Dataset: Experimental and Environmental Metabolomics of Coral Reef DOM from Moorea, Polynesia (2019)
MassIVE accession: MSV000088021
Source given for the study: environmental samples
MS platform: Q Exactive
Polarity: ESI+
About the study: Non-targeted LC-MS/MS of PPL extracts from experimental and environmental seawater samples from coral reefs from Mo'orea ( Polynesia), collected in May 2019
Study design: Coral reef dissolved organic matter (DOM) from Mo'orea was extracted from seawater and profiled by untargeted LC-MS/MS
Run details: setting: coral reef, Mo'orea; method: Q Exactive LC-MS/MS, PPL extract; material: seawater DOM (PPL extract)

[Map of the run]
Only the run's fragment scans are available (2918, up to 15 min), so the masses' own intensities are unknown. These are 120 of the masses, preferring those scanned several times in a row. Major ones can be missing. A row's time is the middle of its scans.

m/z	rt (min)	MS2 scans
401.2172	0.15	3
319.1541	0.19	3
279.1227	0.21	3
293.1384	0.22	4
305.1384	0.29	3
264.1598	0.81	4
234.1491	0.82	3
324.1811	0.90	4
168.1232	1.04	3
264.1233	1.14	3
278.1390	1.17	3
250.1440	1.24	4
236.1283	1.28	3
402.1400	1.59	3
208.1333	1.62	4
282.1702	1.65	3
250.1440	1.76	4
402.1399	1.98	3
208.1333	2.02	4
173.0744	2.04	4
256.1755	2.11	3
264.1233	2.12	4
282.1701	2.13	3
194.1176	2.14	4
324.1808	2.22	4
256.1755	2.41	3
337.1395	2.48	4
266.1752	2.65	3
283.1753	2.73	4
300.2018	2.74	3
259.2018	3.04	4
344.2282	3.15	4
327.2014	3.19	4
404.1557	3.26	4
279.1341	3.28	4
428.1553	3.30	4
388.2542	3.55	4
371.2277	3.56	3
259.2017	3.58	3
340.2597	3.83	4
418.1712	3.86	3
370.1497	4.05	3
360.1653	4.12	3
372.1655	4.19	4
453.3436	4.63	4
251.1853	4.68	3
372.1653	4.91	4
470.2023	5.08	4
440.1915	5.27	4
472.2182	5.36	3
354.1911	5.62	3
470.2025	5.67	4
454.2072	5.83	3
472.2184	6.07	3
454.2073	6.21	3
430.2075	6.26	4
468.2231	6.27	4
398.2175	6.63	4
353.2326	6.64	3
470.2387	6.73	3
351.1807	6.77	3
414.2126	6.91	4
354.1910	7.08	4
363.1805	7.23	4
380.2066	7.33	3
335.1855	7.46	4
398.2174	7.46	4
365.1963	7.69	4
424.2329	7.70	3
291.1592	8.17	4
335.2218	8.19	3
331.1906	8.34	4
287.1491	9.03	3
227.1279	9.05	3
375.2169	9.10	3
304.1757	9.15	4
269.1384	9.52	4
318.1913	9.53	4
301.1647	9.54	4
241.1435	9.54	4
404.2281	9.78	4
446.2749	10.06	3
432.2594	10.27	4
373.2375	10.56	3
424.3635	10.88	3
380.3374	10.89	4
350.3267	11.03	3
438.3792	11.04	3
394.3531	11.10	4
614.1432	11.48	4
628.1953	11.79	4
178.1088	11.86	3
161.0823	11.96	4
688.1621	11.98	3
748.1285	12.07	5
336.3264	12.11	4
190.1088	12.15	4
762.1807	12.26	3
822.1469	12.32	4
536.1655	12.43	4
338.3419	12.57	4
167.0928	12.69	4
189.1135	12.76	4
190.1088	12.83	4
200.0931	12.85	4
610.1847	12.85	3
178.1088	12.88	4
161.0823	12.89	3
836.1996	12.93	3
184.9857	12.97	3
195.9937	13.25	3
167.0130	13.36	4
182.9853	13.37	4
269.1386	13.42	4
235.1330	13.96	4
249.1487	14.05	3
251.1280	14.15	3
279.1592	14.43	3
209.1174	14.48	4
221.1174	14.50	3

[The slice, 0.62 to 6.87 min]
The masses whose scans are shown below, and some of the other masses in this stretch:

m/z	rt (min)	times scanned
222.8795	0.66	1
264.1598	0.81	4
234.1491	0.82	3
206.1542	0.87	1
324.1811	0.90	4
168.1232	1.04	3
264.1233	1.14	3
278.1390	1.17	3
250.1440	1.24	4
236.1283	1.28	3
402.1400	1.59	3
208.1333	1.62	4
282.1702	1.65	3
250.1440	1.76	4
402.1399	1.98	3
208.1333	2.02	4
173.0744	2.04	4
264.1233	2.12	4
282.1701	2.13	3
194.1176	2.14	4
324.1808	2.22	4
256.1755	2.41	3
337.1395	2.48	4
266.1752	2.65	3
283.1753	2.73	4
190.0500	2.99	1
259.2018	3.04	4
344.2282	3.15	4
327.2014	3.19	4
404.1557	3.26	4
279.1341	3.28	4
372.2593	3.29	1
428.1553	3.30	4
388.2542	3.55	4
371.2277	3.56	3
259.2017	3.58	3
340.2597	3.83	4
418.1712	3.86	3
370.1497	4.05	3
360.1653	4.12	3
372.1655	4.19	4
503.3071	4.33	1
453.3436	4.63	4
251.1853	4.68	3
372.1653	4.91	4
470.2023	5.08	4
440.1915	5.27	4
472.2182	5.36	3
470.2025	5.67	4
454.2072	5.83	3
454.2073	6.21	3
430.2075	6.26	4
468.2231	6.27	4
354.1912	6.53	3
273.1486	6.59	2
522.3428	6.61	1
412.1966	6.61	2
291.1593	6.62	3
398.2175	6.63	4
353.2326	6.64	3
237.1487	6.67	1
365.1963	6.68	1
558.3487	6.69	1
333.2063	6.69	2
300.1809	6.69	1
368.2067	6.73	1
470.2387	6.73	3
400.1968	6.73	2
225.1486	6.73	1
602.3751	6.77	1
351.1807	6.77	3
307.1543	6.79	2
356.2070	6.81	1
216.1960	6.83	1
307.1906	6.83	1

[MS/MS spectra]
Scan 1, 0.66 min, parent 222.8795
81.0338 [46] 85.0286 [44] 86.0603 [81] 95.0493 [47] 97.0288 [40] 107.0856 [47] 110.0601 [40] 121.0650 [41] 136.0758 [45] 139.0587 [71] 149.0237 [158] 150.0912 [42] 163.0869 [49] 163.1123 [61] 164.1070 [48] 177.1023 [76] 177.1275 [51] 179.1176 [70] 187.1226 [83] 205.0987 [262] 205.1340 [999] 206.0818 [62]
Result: Formula: undetermined. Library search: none.

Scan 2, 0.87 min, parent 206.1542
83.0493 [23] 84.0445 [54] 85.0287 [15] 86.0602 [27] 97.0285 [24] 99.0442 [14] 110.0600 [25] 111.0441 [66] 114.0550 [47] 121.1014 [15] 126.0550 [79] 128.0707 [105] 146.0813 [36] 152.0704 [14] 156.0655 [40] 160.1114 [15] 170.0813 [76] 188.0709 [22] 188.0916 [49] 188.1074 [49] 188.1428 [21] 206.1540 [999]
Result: Best ion formula, uncertain: C13H20NO+. A better scan would help confirm this.

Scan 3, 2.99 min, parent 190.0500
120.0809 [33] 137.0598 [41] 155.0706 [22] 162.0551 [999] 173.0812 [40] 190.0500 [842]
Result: Tentatively Kynurenic acid, O=C(O)c1cc(=O)c2ccccc2[nH]1 (C10H7NO3, [M+H]+).
Possible structures for C10H7NO3 [M+H]+ (probability):
- Kynurenic acid, O=C(O)c1cc(=O)c2ccccc2[nH]1 (0.63)
- 8-hydroxy-2-quinolinecarboxylic acid, O=C(O)c1ccc2cccc(O)c2n1 (0.06)
- other (0.31)
Peak assignments:
- 162.0551 C9H8NO2+
- 190.0500 C10H8NO3+ precursor

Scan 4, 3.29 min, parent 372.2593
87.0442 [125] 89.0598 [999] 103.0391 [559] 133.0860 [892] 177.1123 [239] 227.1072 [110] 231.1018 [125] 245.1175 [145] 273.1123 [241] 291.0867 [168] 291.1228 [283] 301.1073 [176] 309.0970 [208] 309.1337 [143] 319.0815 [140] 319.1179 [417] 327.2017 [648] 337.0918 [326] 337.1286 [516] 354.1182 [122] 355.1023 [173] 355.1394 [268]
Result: The ion is C16H38NO8+. A better scan would help confirm this.

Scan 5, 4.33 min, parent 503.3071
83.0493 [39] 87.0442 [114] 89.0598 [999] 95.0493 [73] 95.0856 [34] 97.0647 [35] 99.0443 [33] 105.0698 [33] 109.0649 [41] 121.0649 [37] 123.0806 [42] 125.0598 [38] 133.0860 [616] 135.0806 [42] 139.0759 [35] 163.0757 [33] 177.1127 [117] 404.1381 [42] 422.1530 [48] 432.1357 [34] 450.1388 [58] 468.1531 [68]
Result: [M+H]+ of C22H46O12, probably undecaethylene glycol, OCCOCCOCCOCCOCCOCCOCCOCCOCCOCCOCCO. Likely class: Organooxygen compounds.
Possible structures for C22H46O12 [M+H]+ (probability):
- undecaethylene glycol, OCCOCCOCCOCCOCCOCCOCCOCCOCCOCCOCCO (0.81)
- other (0.19)
Peak assignments:
- 87.0442 C4H7O2+
- 89.0598 C4H9O2+
- 95.0493 C6H7O+
- 109.0649 C7H9O+
- 123.0806 C8H11O+
- 133.0860 C6H13O3+
- 135.0806 C9H11O+
- 177.1127 C8H17O4+

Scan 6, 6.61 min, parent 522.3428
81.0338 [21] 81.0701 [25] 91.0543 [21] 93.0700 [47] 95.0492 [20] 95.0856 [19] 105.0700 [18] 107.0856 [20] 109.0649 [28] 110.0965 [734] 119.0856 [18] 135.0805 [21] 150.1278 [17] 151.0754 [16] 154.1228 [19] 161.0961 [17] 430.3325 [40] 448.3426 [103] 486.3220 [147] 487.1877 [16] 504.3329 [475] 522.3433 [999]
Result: The ion is C29H48NO7+.
Peak assignments:
- 93.0700 C7H9+
- 110.0965 C7H12N+
- 430.3325 C27H44NO3+
- 448.3426 C27H46NO4+
- 486.3220 C29H44NO5+
- 504.3329 C29H46NO6+
- 522.3433 C29H48NO7+ precursor

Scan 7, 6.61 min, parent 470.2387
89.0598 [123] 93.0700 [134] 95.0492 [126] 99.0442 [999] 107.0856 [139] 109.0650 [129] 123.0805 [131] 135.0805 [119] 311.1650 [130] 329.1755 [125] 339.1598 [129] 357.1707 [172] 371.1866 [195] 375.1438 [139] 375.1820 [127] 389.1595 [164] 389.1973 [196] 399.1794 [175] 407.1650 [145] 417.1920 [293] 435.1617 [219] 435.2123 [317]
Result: C23H36NO9+; most likely C23H32O9 as [M+NH4]+. No structure assigned.
Peak assignments:
- 89.0598 C4H9O2+
- 93.0700 C7H9+
- 95.0492 C6H7O+
- 99.0442 C5H7O2+
- 107.0856 C8H11+
- 109.0650 C7H9O+
- 123.0805 C8H11O+
- 135.0805 C9H11O+
- 311.1650 C20H23O3+
- 329.1755 C20H25O4+
- 339.1598 C21H23O4+
- 357.1707 C21H25O5+
- 371.1866 C22H27O5+
- 375.1438 C20H23O7+
- 375.1820 C21H27O6+
- 389.1595 C21H25O7+
- 389.1973 C22H29O6+
- 399.1794 C23H27O6+
- 417.1920 C23H29O7+

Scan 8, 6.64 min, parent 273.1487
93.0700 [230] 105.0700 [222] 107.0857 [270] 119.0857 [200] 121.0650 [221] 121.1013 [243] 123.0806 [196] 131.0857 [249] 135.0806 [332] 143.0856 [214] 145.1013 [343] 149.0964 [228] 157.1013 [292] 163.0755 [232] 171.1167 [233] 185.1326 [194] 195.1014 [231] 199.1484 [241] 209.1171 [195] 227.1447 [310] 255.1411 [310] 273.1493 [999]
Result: The ion is C17H21O3+.
Peak assignments:
- 93.0700 C7H9+
- 105.0700 C8H9+
- 107.0857 C8H11+
- 119.0857 C9H11+
- 121.0650 C8H9O+
- 121.1013 C9H13+
- 123.0806 C8H11O+
- 131.0857 C10H11+
- 135.0806 C9H11O+
- 143.0856 C11H11+
- 145.1013 C11H13+
- 149.0964 C10H13O+
- 157.1013 C12H13+
- 163.0755 C10H11O2+
- 171.1167 C13H15+
- 185.1326 C14H17+
- 195.1014 C11H15O3+
- 199.1484 C15H19+
- 209.1171 C12H17O3+
- 273.1493 C17H21O3+ precursor

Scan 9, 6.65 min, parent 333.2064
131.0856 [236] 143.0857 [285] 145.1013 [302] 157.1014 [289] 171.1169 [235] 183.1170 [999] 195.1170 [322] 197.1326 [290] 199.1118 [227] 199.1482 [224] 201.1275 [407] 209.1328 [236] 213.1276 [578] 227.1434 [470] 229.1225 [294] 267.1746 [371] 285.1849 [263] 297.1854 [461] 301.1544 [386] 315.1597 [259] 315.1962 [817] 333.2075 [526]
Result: The ion is C20H29O4+.
Peak assignments:
- 131.0856 C10H11+
- 143.0857 C11H11+
- 145.1013 C11H13+
- 157.1014 C12H13+
- 171.1169 C13H15+
- 183.1170 C14H15+
- 197.1326 C15H17+
- 199.1118 C14H15O+
- 199.1482 C15H19+
- 201.1275 C14H17O+
- 213.1276 C15H17O+
- 227.1434 C16H19O+
- 229.1225 C15H17O2+
- 267.1746 C19H23O+
- 285.1849 C19H25O2+
- 297.1854 C20H25O2+
- 315.1962 C20H27O3+
- 333.2075 C20H29O4+ precursor

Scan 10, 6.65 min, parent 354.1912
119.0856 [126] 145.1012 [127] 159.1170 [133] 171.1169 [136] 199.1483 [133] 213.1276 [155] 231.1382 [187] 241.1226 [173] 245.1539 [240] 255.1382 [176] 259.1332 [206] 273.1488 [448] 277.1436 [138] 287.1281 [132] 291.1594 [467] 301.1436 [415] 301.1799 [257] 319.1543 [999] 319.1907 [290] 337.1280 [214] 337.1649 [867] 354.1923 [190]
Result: C18H28NO6+; most likely C18H24O6 as [M+NH4]+. No structure assigned.
Peak assignments:
- 119.0856 C9H11+
- 145.1012 C11H13+
- 159.1170 C12H15+
- 171.1169 C13H15+
- 199.1483 C15H19+
- 213.1276 C15H17O+
- 231.1382 C15H19O2+
- 241.1226 C16H17O2+
- 245.1539 C16H21O2+
- 255.1382 C17H19O2+
- 259.1332 C16H19O3+
- 273.1488 C17H21O3+
- 277.1436 C16H21O4+
- 287.1281 C17H19O4+
- 291.1594 C17H23O4+
- 301.1436 C18H21O4+
- 319.1543 C18H23O5+
- 337.1649 C18H25O6+
- 354.1923 C18H28NO6+ precursor

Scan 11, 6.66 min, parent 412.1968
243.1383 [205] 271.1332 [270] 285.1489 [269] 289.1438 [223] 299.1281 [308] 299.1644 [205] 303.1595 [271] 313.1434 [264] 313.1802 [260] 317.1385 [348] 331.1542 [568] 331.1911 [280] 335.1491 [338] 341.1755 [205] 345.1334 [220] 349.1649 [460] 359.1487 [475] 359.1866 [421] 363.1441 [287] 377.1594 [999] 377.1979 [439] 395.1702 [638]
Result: C20H30NO8+; most likely C20H26O8 as [M+NH4]+. No structure assigned.
Peak assignments:
- 243.1383 C16H19O2+
- 271.1332 C17H19O3+
- 285.1489 C18H21O3+
- 289.1438 C17H21O4+
- 299.1281 C18H19O4+
- 299.1644 C19H23O3+
- 303.1595 C18H23O4+
- 313.1434 C19H21O4+
- 317.1385 C18H21O5+
- 331.1542 C19H23O5+
- 335.1491 C18H23O6+
- 345.1334 C19H21O6+
- 349.1649 C19H25O6+
- 359.1487 C20H23O6+
- 363.1441 C19H23O7+
- 377.1594 C20H25O7+
- 395.1702 C20H27O8+

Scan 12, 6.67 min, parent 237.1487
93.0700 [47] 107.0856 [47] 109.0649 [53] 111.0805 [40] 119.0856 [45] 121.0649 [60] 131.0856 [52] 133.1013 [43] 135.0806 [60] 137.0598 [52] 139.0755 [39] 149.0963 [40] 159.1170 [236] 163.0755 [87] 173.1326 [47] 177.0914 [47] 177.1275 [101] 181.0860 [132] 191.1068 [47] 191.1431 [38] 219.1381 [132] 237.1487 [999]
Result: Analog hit: parthenolide | C=C1C(=O)OC2C1CCC(C)=CCCC1(C)OC21 | [M+H]+ | delta -12.0000 | -C. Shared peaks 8, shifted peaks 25. Ion C14H21O3+, neutral C14H20O3. The formula is firmer than the structure.
Peak assignments:
- 93.0700 C7H9+
- 107.0856 C8H11+
- 109.0649 C7H9O+
- 111.0805 C7H11O+
- 119.0856 C9H11+
- 121.0649 C8H9O+
- 131.0856 C10H11+
- 133.1013 C10H13+
- 135.0806 C9H11O+
- 137.0598 C8H9O2+
- 139.0755 C8H11O2+
- 149.0963 C10H13O+
- 159.1170 C12H15+
- 163.0755 C10H11O2+
- 173.1326 C13H17+
- 177.0914 C11H13O2+
- 177.1275 C12H17O+
- 191.1068 C12H15O2+
- 191.1431 C13H19O+
- 219.1381 C14H19O2+
- 237.1487 C14H21O3+ precursor

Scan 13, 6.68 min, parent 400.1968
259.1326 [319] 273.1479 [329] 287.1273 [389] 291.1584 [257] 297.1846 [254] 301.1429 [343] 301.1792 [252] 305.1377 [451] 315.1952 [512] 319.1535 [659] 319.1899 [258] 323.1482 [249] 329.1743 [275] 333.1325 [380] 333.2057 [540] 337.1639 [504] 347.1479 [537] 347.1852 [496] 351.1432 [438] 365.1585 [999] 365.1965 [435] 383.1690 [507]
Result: C19H30NO8+; most likely C19H26O8 as [M+NH4]+. No structure assigned.
Peak assignments:
- 259.1326 C16H19O3+
- 273.1479 C17H21O3+
- 287.1273 C17H19O4+
- 291.1584 C17H23O4+
- 301.1429 C18H21O4+
- 305.1377 C17H21O5+
- 319.1535 C18H23O5+
- 323.1482 C17H23O6+
- 333.1325 C18H21O6+
- 337.1639 C18H25O6+
- 347.1479 C19H23O6+
- 351.1432 C18H23O7+
- 365.1585 C19H25O7+
- 383.1690 C19H27O8+

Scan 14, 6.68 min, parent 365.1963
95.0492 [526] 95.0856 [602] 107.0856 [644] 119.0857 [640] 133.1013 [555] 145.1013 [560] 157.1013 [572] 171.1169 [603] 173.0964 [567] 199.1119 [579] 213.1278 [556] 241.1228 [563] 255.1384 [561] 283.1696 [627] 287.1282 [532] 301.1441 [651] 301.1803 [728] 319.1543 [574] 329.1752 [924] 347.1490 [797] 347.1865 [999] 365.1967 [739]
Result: C20H29O6+; most likely C20H28O6 as [M+H]+. No structure assigned.
Peak assignments:
- 95.0492 C6H7O+
- 95.0856 C7H11+
- 107.0856 C8H11+
- 119.0857 C9H11+
- 133.1013 C10H13+
- 145.1013 C11H13+
- 157.1013 C12H13+
- 171.1169 C13H15+
- 173.0964 C12H13O+
- 199.1119 C14H15O+
- 213.1278 C15H17O+
- 255.1384 C17H19O2+
- 283.1696 C19H23O2+
- 287.1282 C17H19O4+
- 301.1441 C18H21O4+
- 301.1803 C19H25O3+
- 319.1543 C18H23O5+
- 329.1752 C20H25O4+
- 347.1865 C20H27O5+
- 365.1967 C20H29O6+ precursor

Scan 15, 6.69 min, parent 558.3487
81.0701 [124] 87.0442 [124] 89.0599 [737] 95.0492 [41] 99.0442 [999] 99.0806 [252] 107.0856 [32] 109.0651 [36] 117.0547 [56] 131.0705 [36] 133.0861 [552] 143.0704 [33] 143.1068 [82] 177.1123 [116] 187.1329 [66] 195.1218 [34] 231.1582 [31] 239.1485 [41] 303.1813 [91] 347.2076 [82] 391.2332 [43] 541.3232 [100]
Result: C25H52NO12+; most likely C25H48O12 as [M+NH4]+. No structure assigned.
Peak assignments:
- 81.0701 C6H9+
- 87.0442 C4H7O2+
- 89.0599 C4H9O2+
- 95.0492 C6H7O+
- 99.0442 C5H7O2+
- 99.0806 C6H11O+
- 117.0547 C5H9O3+
- 133.0861 C6H13O3+
- 143.1068 C8H15O2+
- 177.1123 C8H17O4+
- 187.1329 C10H19O3+
- 239.1485 C10H23O6+
- 303.1813 C15H27O6+
- 541.3232 C25H49O12+

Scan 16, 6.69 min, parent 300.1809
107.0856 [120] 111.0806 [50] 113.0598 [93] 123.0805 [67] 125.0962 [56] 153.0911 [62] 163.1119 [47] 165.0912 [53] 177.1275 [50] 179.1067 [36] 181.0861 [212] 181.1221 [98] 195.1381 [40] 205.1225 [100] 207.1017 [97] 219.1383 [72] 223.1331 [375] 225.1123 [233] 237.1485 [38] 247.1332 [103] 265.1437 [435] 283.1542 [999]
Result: C15H26NO5+; most likely C15H22O5 as [M+NH4]+. No structure assigned.
Peak assignments:
- 107.0856 C8H11+
- 111.0806 C7H11O+
- 113.0598 C6H9O2+
- 123.0805 C8H11O+
- 125.0962 C8H13O+
- 153.0911 C9H13O2+
- 163.1119 C11H15O+
- 165.0912 C10H13O2+
- 177.1275 C12H17O+
- 181.0861 C10H13O3+
- 181.1221 C11H17O2+
- 195.1381 C12H19O2+
- 205.1225 C13H17O2+
- 207.1017 C12H15O3+
- 219.1383 C14H19O2+
- 223.1331 C13H19O3+
- 225.1123 C12H17O4+
- 247.1332 C15H19O3+
- 265.1437 C15H21O4+
- 283.1542 C15H23O5+

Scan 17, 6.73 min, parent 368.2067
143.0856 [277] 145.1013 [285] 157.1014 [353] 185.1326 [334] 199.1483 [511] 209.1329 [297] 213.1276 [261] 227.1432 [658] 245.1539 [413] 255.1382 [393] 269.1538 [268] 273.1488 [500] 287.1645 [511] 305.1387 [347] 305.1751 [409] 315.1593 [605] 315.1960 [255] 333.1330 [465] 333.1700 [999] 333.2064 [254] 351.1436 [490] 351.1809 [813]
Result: C19H30NO6+; most likely C19H26O6 as [M+NH4]+. No structure assigned.
Peak assignments:
- 143.0856 C11H11+
- 145.1013 C11H13+
- 157.1014 C12H13+
- 185.1326 C14H17+
- 199.1483 C15H19+
- 209.1329 C16H17+
- 227.1432 C16H19O+
- 245.1539 C16H21O2+
- 255.1382 C17H19O2+
- 269.1538 C18H21O2+
- 273.1488 C17H21O3+
- 287.1645 C18H23O3+
- 305.1387 C17H21O5+
- 305.1751 C18H25O4+
- 315.1593 C19H23O4+
- 333.1700 C19H25O5+
- 351.1809 C19H27O6+

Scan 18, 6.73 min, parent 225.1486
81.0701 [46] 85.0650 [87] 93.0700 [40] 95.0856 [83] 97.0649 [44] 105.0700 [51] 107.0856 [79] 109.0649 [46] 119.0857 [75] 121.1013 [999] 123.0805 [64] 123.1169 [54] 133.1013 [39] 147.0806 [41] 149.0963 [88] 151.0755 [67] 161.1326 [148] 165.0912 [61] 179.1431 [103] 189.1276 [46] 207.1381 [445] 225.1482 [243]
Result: C13H21O3+; most likely C13H20O3 as [M+H]+. No structure assigned.
Peak assignments:
- 81.0701 C6H9+
- 85.0650 C5H9O+
- 95.0856 C7H11+
- 97.0649 C6H9O+
- 105.0700 C8H9+
- 107.0856 C8H11+
- 109.0649 C7H9O+
- 119.0857 C9H11+
- 121.1013 C9H13+
- 123.0805 C8H11O+
- 123.1169 C9H15+
- 147.0806 C10H11O+
- 149.0963 C10H13O+
- 151.0755 C9H11O2+
- 161.1326 C12H17+
- 165.0912 C10H13O2+
- 179.1431 C12H19O+
- 189.1276 C13H17O+
- 207.1381 C13H19O2+
- 225.1482 C13H21O3+ precursor

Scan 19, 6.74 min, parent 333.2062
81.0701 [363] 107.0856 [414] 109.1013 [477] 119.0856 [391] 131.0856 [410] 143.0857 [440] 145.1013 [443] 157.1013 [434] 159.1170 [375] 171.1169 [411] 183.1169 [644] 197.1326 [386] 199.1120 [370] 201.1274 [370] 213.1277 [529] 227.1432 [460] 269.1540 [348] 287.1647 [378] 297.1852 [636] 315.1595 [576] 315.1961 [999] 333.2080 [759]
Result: The ion is C20H29O4+.
Peak assignments:
- 81.0701 C6H9+
- 107.0856 C8H11+
- 109.1013 C8H13+
- 119.0856 C9H11+
- 131.0856 C10H11+
- 143.0857 C11H11+
- 145.1013 C11H13+
- 157.1013 C12H13+
- 159.1170 C12H15+
- 171.1169 C13H15+
- 183.1169 C14H15+
- 197.1326 C15H17+
- 199.1120 C14H15O+
- 201.1274 C14H17O+
- 213.1277 C15H17O+
- 227.1432 C16H19O+
- 269.1540 C18H21O2+
- 287.1647 C18H23O3+
- 297.1852 C20H25O2+
- 315.1961 C20H27O3+
- 333.2080 C20H29O4+ precursor

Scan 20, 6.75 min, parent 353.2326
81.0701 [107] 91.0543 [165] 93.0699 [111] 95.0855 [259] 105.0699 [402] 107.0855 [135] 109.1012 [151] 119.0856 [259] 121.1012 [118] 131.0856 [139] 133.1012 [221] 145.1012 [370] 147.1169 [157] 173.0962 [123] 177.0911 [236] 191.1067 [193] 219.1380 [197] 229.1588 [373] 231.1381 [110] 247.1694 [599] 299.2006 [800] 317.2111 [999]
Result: C20H33O5+; most likely C20H32O5 as [M+H]+. No structure assigned.
Peak assignments:
- 81.0701 C6H9+
- 91.0543 C7H7+
- 93.0699 C7H9+
- 95.0855 C7H11+
- 105.0699 C8H9+
- 107.0855 C8H11+
- 109.1012 C8H13+
- 119.0856 C9H11+
- 121.1012 C9H13+
- 131.0856 C10H11+
- 133.1012 C10H13+
- 145.1012 C11H13+
- 147.1169 C11H15+
- 173.0962 C12H13O+
- 177.0911 C11H13O2+
- 191.1067 C12H15O2+
- 219.1380 C14H19O2+
- 247.1694 C16H23O2+
- 299.2006 C20H27O2+
- 317.2111 C20H29O3+

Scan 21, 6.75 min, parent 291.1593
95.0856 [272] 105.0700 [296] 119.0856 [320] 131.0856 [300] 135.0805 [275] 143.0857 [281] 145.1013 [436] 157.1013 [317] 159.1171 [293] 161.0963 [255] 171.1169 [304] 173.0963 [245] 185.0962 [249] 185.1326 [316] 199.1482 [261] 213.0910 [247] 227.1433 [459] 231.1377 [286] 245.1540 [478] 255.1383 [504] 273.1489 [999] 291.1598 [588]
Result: The ion is C17H23O4+.
Peak assignments:
- 95.0856 C7H11+
- 105.0700 C8H9+
- 119.0856 C9H11+
- 131.0856 C10H11+
- 135.0805 C9H11O+
- 143.0857 C11H11+
- 145.1013 C11H13+
- 157.1013 C12H13+
- 159.1171 C12H15+
- 161.0963 C11H13O+
- 171.1169 C13H15+
- 173.0963 C12H13O+
- 185.0962 C13H13O+
- 185.1326 C14H17+
- 199.1482 C15H19+
- 213.0910 C14H13O2+
- 227.1433 C16H19O+
- 231.1377 C15H19O2+
- 245.1540 C16H21O2+
- 255.1383 C17H19O2+
- 273.1489 C17H21O3+
- 291.1598 C17H23O4+ precursor

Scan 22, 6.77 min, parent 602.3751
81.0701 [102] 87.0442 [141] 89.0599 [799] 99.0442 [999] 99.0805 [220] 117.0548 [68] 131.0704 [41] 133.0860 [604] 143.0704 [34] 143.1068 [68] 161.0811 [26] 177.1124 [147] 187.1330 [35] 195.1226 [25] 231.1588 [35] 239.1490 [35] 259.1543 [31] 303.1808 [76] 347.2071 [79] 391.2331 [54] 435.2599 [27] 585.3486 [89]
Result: C27H56NO13+; most likely C27H52O13 as [M+NH4]+. No structure assigned.
Peak assignments:
- 81.0701 C6H9+
- 87.0442 C4H7O2+
- 89.0599 C4H9O2+
- 99.0442 C5H7O2+
- 99.0805 C6H11O+
- 117.0548 C5H9O3+
- 131.0704 C6H11O3+
- 133.0860 C6H13O3+
- 143.1068 C8H15O2+
- 177.1124 C8H17O4+
- 303.1808 C15H27O6+
- 585.3486 C27H53O13+

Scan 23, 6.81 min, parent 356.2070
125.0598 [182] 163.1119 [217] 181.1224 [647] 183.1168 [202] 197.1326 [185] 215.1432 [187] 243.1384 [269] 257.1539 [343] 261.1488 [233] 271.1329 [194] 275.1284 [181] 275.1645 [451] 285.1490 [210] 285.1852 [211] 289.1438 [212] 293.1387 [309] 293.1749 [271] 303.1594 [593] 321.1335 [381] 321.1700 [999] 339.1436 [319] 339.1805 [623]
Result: C18H30NO6+; most likely C18H26O6 as [M+NH4]+. No structure assigned.
Peak assignments:
- 125.0598 C7H9O2+
- 163.1119 C11H15O+
- 181.1224 C11H17O2+
- 183.1168 C14H15+
- 197.1326 C15H17+
- 215.1432 C15H19O+
- 243.1384 C16H19O2+
- 257.1539 C17H21O2+
- 261.1488 C16H21O3+
- 271.1329 C17H19O3+
- 275.1284 C16H19O4+
- 275.1645 C17H23O3+
- 285.1490 C18H21O3+
- 289.1438 C17H21O4+
- 293.1387 C16H21O5+
- 293.1749 C17H25O4+
- 303.1594 C18H23O4+
- 321.1700 C18H25O5+
- 339.1805 C18H27O6+

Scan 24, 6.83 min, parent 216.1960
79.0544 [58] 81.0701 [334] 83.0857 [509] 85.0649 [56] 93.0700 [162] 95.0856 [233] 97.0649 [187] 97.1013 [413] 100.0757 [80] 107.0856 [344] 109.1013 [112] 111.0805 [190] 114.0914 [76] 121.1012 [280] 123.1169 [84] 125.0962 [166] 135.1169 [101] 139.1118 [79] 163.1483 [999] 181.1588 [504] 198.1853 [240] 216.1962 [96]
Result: The ion is C12H26NO2+.
Peak assignments:
- 79.0544 C6H7+
- 81.0701 C6H9+
- 83.0857 C6H11+
- 85.0649 C5H9O+
- 93.0700 C7H9+
- 95.0856 C7H11+
- 97.0649 C6H9O+
- 97.1013 C7H13+
- 100.0757 C5H10NO+
- 107.0856 C8H11+
- 109.1013 C8H13+
- 111.0805 C7H11O+
- 114.0914 C6H12NO+
- 121.1012 C9H13+
- 123.1169 C9H15+
- 135.1169 C10H15+
- 139.1118 C9H15O+
- 163.1483 C12H19+
- 181.1588 C12H21O+
- 198.1853 C12H24NO+
- 216.1962 C12H26NO2+ precursor

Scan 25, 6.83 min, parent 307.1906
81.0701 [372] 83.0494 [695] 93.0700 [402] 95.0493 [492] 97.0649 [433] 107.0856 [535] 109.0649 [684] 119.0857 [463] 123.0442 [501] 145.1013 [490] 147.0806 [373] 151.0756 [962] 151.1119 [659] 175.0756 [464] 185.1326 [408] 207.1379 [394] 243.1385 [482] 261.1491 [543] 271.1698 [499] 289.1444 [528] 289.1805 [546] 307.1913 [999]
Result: The ion is C18H27O4+.
Peak assignments:
- 81.0701 C6H9+
- 83.0494 C5H7O+
- 93.0700 C7H9+
- 95.0493 C6H7O+
- 97.0649 C6H9O+
- 107.0856 C8H11+
- 109.0649 C7H9O+
- 119.0857 C9H11+
- 123.0442 C7H7O2+
- 145.1013 C11H13+
- 147.0806 C10H11O+
- 151.0756 C9H11O2+
- 151.1119 C10H15O+
- 175.0756 C11H11O2+
- 185.1326 C14H17+
- 207.1379 C13H19O2+
- 243.1385 C16H19O2+
- 261.1491 C16H21O3+
- 271.1698 C18H23O2+
- 289.1805 C18H25O3+
- 307.1913 C18H27O4+ precursor

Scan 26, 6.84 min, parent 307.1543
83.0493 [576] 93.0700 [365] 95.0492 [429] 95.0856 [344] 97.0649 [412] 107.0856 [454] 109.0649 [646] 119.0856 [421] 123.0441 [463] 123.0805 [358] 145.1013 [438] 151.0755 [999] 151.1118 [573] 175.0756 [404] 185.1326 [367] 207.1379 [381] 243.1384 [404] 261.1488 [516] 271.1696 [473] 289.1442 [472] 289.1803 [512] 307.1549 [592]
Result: The ion is C17H23O5+.
Peak assignments:
- 83.0493 C5H7O+
- 93.0700 C7H9+
- 95.0492 C6H7O+
- 95.0856 C7H11+
- 97.0649 C6H9O+
- 107.0856 C8H11+
- 109.0649 C7H9O+
- 119.0856 C9H11+
- 123.0441 C7H7O2+
- 123.0805 C8H11O+
- 145.1013 C11H13+
- 151.0755 C9H11O2+
- 151.1118 C10H15O+
- 175.0756 C11H11O2+
- 185.1326 C14H17+
- 207.1379 C13H19O2+
- 243.1384 C16H19O2+
- 261.1488 C16H21O3+
- 289.1442 C17H21O4+
- 307.1549 C17H23O5+ precursor

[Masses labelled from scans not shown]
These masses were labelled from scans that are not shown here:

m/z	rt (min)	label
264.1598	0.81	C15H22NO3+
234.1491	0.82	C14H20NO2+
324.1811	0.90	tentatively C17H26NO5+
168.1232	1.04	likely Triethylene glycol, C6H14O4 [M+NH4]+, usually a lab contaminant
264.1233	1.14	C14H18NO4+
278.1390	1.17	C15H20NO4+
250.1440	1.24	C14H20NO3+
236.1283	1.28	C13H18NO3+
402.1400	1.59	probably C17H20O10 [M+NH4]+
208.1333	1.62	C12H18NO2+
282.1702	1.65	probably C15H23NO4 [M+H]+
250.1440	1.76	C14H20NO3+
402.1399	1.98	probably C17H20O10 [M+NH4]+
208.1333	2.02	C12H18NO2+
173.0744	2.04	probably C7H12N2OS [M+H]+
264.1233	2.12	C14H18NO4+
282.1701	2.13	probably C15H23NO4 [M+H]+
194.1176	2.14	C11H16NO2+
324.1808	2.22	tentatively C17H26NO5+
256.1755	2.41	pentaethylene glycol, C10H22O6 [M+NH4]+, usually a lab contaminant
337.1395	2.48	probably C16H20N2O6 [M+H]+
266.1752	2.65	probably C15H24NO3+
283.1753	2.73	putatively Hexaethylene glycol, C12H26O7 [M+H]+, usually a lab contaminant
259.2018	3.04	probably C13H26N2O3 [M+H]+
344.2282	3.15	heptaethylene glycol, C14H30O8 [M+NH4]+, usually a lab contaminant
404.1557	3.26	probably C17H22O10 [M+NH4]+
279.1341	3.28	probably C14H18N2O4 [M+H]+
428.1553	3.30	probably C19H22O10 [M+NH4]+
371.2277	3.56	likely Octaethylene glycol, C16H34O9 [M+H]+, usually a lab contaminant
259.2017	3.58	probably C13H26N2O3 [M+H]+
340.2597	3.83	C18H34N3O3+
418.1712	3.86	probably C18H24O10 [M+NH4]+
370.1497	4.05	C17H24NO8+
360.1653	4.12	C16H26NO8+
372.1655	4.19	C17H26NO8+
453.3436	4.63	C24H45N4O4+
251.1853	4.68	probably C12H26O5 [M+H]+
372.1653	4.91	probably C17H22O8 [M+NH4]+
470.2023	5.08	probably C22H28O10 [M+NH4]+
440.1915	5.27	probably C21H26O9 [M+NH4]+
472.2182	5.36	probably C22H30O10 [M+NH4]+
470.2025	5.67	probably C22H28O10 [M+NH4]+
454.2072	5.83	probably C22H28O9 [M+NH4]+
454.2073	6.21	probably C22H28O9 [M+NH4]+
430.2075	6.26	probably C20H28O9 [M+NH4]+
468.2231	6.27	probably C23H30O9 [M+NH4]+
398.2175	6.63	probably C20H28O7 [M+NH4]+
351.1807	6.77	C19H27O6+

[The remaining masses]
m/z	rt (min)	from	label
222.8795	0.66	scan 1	unassigned
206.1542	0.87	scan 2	tentatively C13H20NO+
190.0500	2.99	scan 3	tentatively Kynurenic acid, C10H7NO3 [M+H]+
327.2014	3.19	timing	probably [M+H]+ of the molecule that gives 344.2282 (heptaethylene glycol), usually a lab contaminant
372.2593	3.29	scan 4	probably C16H38NO8+
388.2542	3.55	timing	probably [M+NH4]+ of the molecule that gives 371.2277 (likely Octaethylene glycol), usually a lab contaminant
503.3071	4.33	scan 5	likely undecaethylene glycol, C22H46O12 [M+H]+, usually a lab contaminant
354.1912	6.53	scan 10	probably C18H24O6 [M+NH4]+
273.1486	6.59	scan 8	C17H21O3+
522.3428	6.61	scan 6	C29H48NO7+
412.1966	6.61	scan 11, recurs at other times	probably C20H26O8 [M+NH4]+ (perhaps background, or a peak's tail)
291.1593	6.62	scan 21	C17H23O4+
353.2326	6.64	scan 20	probably C20H32O5 [M+H]+
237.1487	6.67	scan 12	probably C14H20O3 [M+H]+
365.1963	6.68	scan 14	probably C20H28O6 [M+H]+
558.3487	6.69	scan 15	probably C25H48O12 [M+NH4]+, in a PEG-type series, so probably a contaminant
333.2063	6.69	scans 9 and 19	C20H29O4+
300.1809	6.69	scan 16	probably C15H22O5 [M+NH4]+
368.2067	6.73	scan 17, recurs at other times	probably C19H26O6 [M+NH4]+ (perhaps background, or a peak's tail)
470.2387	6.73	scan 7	probably C23H32O9 [M+NH4]+
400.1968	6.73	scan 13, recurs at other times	probably C19H26O8 [M+NH4]+ (perhaps background, or a peak's tail)
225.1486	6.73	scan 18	probably C13H20O3 [M+H]+
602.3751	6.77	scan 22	probably C27H52O13 [M+NH4]+, in a PEG-type series, so probably a contaminant
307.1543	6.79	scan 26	C17H23O5+
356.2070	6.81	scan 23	probably C18H26O6 [M+NH4]+
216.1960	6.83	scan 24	C12H26NO2+
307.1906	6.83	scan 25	C18H27O4+

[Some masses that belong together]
- At 3.15 min, 2 masses probably come from one molecule, heptaethylene glycol (C14H30O8), usually a lab contaminant: 344.2282 [M+NH4]+ and 327.2014 [M+H]+.
- At 3.56 min, 2 masses probably come from one molecule, likely Octaethylene glycol (C16H34O9), usually a lab contaminant: 371.2277 [M+H]+ and 388.2542 [M+NH4]+.